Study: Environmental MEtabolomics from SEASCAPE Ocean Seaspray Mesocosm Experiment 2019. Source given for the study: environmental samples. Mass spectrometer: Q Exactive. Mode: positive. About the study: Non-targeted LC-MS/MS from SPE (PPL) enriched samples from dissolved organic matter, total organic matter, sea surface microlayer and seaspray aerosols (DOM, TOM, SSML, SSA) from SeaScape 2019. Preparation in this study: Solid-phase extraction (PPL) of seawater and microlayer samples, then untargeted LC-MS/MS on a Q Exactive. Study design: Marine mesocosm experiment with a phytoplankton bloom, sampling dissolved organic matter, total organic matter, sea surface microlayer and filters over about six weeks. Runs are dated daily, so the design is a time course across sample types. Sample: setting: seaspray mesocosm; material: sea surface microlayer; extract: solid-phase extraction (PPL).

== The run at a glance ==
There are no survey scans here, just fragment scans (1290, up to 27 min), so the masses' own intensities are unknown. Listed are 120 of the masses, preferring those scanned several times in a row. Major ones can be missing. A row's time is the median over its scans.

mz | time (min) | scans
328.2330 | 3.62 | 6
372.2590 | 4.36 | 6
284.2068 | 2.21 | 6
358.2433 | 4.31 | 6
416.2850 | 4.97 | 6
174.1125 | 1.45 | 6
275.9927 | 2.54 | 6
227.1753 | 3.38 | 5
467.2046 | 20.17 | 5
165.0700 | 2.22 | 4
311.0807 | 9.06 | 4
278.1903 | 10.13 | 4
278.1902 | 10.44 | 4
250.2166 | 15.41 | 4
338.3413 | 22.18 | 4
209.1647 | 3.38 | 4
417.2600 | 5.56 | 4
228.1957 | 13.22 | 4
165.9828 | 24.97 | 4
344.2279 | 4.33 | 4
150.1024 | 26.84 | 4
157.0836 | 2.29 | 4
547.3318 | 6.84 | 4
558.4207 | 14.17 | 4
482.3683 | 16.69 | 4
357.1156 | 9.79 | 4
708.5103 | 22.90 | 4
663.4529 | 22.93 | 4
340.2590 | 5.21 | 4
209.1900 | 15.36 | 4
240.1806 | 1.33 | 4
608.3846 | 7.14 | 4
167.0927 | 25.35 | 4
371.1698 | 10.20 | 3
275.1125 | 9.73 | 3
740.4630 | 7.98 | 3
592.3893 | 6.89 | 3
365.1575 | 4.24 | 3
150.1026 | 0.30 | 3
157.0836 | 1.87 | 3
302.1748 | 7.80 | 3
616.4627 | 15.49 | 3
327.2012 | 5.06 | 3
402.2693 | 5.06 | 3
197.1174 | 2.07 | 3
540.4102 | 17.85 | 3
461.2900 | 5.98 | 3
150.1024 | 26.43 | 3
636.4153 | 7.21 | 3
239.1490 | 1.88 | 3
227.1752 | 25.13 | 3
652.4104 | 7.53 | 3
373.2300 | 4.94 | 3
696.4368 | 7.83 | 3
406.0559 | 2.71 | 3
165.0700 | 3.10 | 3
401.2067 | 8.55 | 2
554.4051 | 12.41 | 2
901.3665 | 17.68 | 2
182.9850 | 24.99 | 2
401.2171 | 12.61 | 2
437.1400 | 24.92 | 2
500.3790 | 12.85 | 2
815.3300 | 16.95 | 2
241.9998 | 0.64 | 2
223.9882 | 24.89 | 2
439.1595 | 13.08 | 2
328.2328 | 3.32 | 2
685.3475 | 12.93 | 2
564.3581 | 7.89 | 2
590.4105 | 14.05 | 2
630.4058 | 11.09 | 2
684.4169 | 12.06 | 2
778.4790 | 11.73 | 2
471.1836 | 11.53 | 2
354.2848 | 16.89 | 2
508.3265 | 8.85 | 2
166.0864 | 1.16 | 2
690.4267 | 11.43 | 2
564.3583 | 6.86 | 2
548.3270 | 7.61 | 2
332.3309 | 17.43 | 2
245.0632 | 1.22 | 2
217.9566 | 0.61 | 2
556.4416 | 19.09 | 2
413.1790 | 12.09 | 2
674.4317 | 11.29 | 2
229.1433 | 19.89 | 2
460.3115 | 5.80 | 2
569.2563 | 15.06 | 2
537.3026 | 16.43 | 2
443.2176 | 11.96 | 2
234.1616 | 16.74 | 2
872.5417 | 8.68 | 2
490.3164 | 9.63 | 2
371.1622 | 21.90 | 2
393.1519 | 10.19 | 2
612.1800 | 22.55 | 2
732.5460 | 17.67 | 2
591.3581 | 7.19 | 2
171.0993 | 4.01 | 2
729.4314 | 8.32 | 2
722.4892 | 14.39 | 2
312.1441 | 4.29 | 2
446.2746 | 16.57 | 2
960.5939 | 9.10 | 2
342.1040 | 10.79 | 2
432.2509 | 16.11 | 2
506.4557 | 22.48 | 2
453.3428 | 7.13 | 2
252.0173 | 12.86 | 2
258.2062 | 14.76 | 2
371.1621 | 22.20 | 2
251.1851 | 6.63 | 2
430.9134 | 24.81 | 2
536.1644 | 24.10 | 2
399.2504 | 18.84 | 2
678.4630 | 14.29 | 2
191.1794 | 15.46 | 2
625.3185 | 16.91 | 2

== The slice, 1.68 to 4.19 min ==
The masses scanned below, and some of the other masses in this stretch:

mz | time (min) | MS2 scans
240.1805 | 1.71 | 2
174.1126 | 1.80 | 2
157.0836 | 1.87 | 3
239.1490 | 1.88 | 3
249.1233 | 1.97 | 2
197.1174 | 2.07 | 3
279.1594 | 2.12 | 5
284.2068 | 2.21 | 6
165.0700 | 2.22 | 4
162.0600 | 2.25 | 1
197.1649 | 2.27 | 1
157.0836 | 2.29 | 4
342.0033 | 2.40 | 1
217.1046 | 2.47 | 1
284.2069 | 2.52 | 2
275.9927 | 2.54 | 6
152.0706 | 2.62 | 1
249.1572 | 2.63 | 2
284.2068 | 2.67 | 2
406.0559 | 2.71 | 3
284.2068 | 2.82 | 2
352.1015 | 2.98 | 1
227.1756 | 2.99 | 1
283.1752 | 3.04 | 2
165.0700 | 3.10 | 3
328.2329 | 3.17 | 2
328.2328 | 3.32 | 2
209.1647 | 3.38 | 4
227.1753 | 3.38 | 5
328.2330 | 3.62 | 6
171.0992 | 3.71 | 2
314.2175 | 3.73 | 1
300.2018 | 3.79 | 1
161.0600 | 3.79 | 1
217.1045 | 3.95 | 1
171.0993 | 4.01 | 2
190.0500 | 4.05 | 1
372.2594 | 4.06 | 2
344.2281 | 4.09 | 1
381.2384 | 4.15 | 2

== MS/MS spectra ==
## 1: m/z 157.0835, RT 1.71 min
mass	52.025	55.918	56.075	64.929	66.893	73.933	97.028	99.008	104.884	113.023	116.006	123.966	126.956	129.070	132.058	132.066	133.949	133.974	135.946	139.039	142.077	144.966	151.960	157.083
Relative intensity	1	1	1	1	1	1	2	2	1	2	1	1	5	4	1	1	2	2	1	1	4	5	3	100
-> No formula scored well. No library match.

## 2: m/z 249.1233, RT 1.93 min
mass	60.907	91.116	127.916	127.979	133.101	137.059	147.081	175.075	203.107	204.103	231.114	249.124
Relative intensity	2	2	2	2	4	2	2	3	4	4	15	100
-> Tentative composition C13H17N2O3+.

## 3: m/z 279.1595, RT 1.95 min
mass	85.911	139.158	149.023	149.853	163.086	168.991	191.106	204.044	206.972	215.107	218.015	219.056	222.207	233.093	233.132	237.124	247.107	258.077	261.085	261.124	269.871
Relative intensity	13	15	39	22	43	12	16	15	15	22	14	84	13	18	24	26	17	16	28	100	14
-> Composition C16H23O4+; not identified further. This scan alone may not settle the call.

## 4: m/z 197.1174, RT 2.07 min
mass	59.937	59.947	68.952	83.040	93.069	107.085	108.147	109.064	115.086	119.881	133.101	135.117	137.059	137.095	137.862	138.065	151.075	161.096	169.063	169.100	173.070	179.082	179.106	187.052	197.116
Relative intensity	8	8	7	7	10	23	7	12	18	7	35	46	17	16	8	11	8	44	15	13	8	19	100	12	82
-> Tentatively Loliolide, CC1(C)CC(O)CC2(C)OC(=O)C=C12 or a related isomer (C11H16O3, [M+H]+).
Peak formulas, by exact mass:
  m/z 197.116 C11H17O3+ precursor
  m/z 179.106 C11H15O2+ loss of H2O
  m/z 161.096 C11H13O+ loss of 2 H2O
  m/z 151.075 C9H11O2+ loss of C2H6O
  m/z 137.095 C9H13O+ loss of C2H4O2
  m/z 137.059 C8H9O2+ loss of C3H8O
  m/z 135.117 C10H15+ loss of CH2O3
  m/z 133.101 C10H13+ loss of CH2O2 + H2O
  m/z 109.064 C7H9O+ loss of C4H8O2
  m/z 107.085 C8H11+ loss of C3H6O3
  m/z 93.069 C7H9+
Chance of each structure for C11H16O3 [M+H]+:
  Loliolide, CC1(C)CC(O)CC2(C)OC(=O)C=C12: 40%
  none of these: 60%

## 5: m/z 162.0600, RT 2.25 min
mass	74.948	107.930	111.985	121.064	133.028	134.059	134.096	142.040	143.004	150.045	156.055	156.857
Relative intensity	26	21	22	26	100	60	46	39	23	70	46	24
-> No formula scored well. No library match.

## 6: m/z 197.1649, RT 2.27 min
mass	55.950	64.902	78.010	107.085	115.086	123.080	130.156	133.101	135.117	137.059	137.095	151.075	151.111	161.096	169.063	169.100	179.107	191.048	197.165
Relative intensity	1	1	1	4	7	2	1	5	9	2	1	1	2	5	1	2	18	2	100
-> By mass alone: 135.117 C10H15+, 123.080 C8H11O+, 115.086 C5H11N2O+, 107.085 C8H11+. No formula scored well. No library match.

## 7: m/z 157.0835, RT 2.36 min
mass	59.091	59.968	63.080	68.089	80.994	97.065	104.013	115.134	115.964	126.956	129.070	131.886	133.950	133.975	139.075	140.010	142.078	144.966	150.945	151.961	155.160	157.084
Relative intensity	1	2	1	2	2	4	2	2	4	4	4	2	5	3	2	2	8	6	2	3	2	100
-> No formula scored well. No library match.

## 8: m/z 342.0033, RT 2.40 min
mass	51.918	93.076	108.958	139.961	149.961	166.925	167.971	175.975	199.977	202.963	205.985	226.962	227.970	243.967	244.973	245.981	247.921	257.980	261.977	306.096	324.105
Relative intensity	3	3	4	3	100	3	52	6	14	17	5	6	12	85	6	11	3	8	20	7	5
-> Likely inorganic or metal-containing ion.

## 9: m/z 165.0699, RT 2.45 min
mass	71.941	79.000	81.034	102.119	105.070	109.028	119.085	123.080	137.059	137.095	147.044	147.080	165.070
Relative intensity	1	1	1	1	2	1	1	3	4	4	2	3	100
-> No formula scored well. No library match.

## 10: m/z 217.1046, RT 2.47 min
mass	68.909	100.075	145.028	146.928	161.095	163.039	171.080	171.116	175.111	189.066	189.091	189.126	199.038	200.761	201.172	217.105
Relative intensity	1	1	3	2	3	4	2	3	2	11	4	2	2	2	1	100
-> By mass alone: 171.116 C13H15+, 100.075 C5H10NO+. No formula scored well. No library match.

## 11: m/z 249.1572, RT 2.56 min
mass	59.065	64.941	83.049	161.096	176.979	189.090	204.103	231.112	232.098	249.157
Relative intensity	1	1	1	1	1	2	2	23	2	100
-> Composition C12H22N2NaO2+; not identified further. This ion alone may not settle the call.

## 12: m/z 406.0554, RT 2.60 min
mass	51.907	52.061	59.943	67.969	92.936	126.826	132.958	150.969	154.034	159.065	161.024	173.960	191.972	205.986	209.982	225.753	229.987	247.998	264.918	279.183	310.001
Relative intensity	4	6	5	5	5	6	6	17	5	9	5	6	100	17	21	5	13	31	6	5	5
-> Likely inorganic or metal-containing ion.

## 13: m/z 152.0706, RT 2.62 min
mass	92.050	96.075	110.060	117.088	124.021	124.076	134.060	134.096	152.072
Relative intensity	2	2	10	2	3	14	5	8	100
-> Precursor loses H2O to 134.060, CO to 124.076, C2H2O to 110.060, C2H4O2 to 92.050. By mass alone: 124.076 C7H10NO+, 110.060 C6H8NO+, 92.050 C6H6N+. No formula scored well. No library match.

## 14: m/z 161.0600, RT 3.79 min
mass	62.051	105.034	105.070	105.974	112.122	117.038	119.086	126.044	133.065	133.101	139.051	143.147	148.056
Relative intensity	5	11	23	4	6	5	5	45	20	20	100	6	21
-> Tentative composition C10H9O2+. Possibly formed in the source.

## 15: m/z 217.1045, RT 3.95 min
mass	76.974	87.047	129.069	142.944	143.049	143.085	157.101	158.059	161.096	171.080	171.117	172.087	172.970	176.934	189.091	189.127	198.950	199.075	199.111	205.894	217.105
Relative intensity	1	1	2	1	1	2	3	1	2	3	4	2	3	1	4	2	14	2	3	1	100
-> By mass alone: 171.117 C13H15+, 157.101 C12H13+, 143.085 C11H11+, 129.069 C10H9+. No formula scored well. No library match.

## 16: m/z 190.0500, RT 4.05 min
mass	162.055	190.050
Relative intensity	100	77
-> C10H8NO3+; most likely C10H7NO3 as [M+H]+. No structure assigned. This scan alone may not settle the call.
Peak formulas, by exact mass:
  m/z 190.050 C10H8NO3+ precursor
  m/z 162.055 C9H8NO2+ loss of CO
Chance of each structure for C10H7NO3 [M+H]+:
  Kynurenic acid, O=C(O)c1cc(=O)c2ccccc2[nH]1: 33%
  none of these: 67%

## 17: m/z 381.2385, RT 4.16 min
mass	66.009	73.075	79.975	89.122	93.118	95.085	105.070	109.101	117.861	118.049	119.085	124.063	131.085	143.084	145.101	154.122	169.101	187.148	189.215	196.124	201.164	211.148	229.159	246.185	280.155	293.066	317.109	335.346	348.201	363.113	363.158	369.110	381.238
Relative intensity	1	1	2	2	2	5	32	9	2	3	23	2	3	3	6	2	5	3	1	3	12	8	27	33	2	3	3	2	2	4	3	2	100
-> Formula candidates: C20H33N2O5+ 0.51. Top candidate: [M+H]+ of C20H32N2O5. If C20H33N2O5+: peaks explained: 280.155 C15H22NO4+, 246.185 C16H24NO+, 229.159 C16H21O+, 201.164 C15H21+, 187.148 C14H19+, 169.101 C13H13+, 154.122 C9H16NO+, 145.101 C11H13+, 143.084 C11H11+, 131.085 C10H11+, 119.085 C9H11+, 118.049 C4H8NO3+, 109.101 C8H13+, 105.070 C8H9+, 95.085 C7H11+, 73.075 C3H9N2+. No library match.

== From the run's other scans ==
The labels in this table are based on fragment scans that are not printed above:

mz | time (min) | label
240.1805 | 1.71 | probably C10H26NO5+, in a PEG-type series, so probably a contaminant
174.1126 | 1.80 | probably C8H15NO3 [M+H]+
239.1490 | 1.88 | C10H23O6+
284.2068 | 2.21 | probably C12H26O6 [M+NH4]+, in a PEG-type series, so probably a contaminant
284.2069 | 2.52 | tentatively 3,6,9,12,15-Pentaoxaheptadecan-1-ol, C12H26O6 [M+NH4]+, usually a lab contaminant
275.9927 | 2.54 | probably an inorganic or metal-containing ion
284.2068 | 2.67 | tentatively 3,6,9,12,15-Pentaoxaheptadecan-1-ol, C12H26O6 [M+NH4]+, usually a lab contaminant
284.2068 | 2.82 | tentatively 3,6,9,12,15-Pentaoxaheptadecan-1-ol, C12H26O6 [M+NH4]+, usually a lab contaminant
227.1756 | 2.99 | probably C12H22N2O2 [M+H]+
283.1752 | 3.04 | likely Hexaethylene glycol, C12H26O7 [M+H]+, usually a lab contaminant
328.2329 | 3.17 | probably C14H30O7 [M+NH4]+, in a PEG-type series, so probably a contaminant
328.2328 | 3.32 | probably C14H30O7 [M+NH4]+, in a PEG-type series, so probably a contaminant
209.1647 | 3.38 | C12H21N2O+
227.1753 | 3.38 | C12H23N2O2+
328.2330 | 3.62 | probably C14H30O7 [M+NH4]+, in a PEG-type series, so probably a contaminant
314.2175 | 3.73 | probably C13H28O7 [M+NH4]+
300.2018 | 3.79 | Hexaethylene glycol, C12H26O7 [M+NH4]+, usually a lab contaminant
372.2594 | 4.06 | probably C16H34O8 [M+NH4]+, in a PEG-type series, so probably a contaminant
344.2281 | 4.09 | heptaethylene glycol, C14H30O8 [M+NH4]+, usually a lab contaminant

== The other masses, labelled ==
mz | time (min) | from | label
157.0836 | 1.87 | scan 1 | unknown
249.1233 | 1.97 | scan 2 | tentatively C13H17N2O3+
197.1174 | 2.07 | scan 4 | tentatively Loliolide or an isomer, C11H16O3 [M+H]+
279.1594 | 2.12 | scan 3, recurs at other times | probably C16H23O4+ (perhaps background, or a peak's tail)
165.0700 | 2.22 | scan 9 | unknown
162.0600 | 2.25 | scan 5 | unknown
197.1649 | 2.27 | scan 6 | unknown
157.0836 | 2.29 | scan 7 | unknown
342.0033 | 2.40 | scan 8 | probably an inorganic or metal-containing ion
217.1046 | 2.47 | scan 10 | unknown
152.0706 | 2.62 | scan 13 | unknown
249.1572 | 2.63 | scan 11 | probably C12H22N2NaO2+
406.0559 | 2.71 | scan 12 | probably an inorganic or metal-containing ion
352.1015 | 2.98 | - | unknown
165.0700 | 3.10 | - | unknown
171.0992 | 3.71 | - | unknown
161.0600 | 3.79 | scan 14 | tentatively C10H9O2+
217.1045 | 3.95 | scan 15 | unknown
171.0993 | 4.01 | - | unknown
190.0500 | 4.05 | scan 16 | probably C10H7NO3 [M+H]+
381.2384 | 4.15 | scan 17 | unknown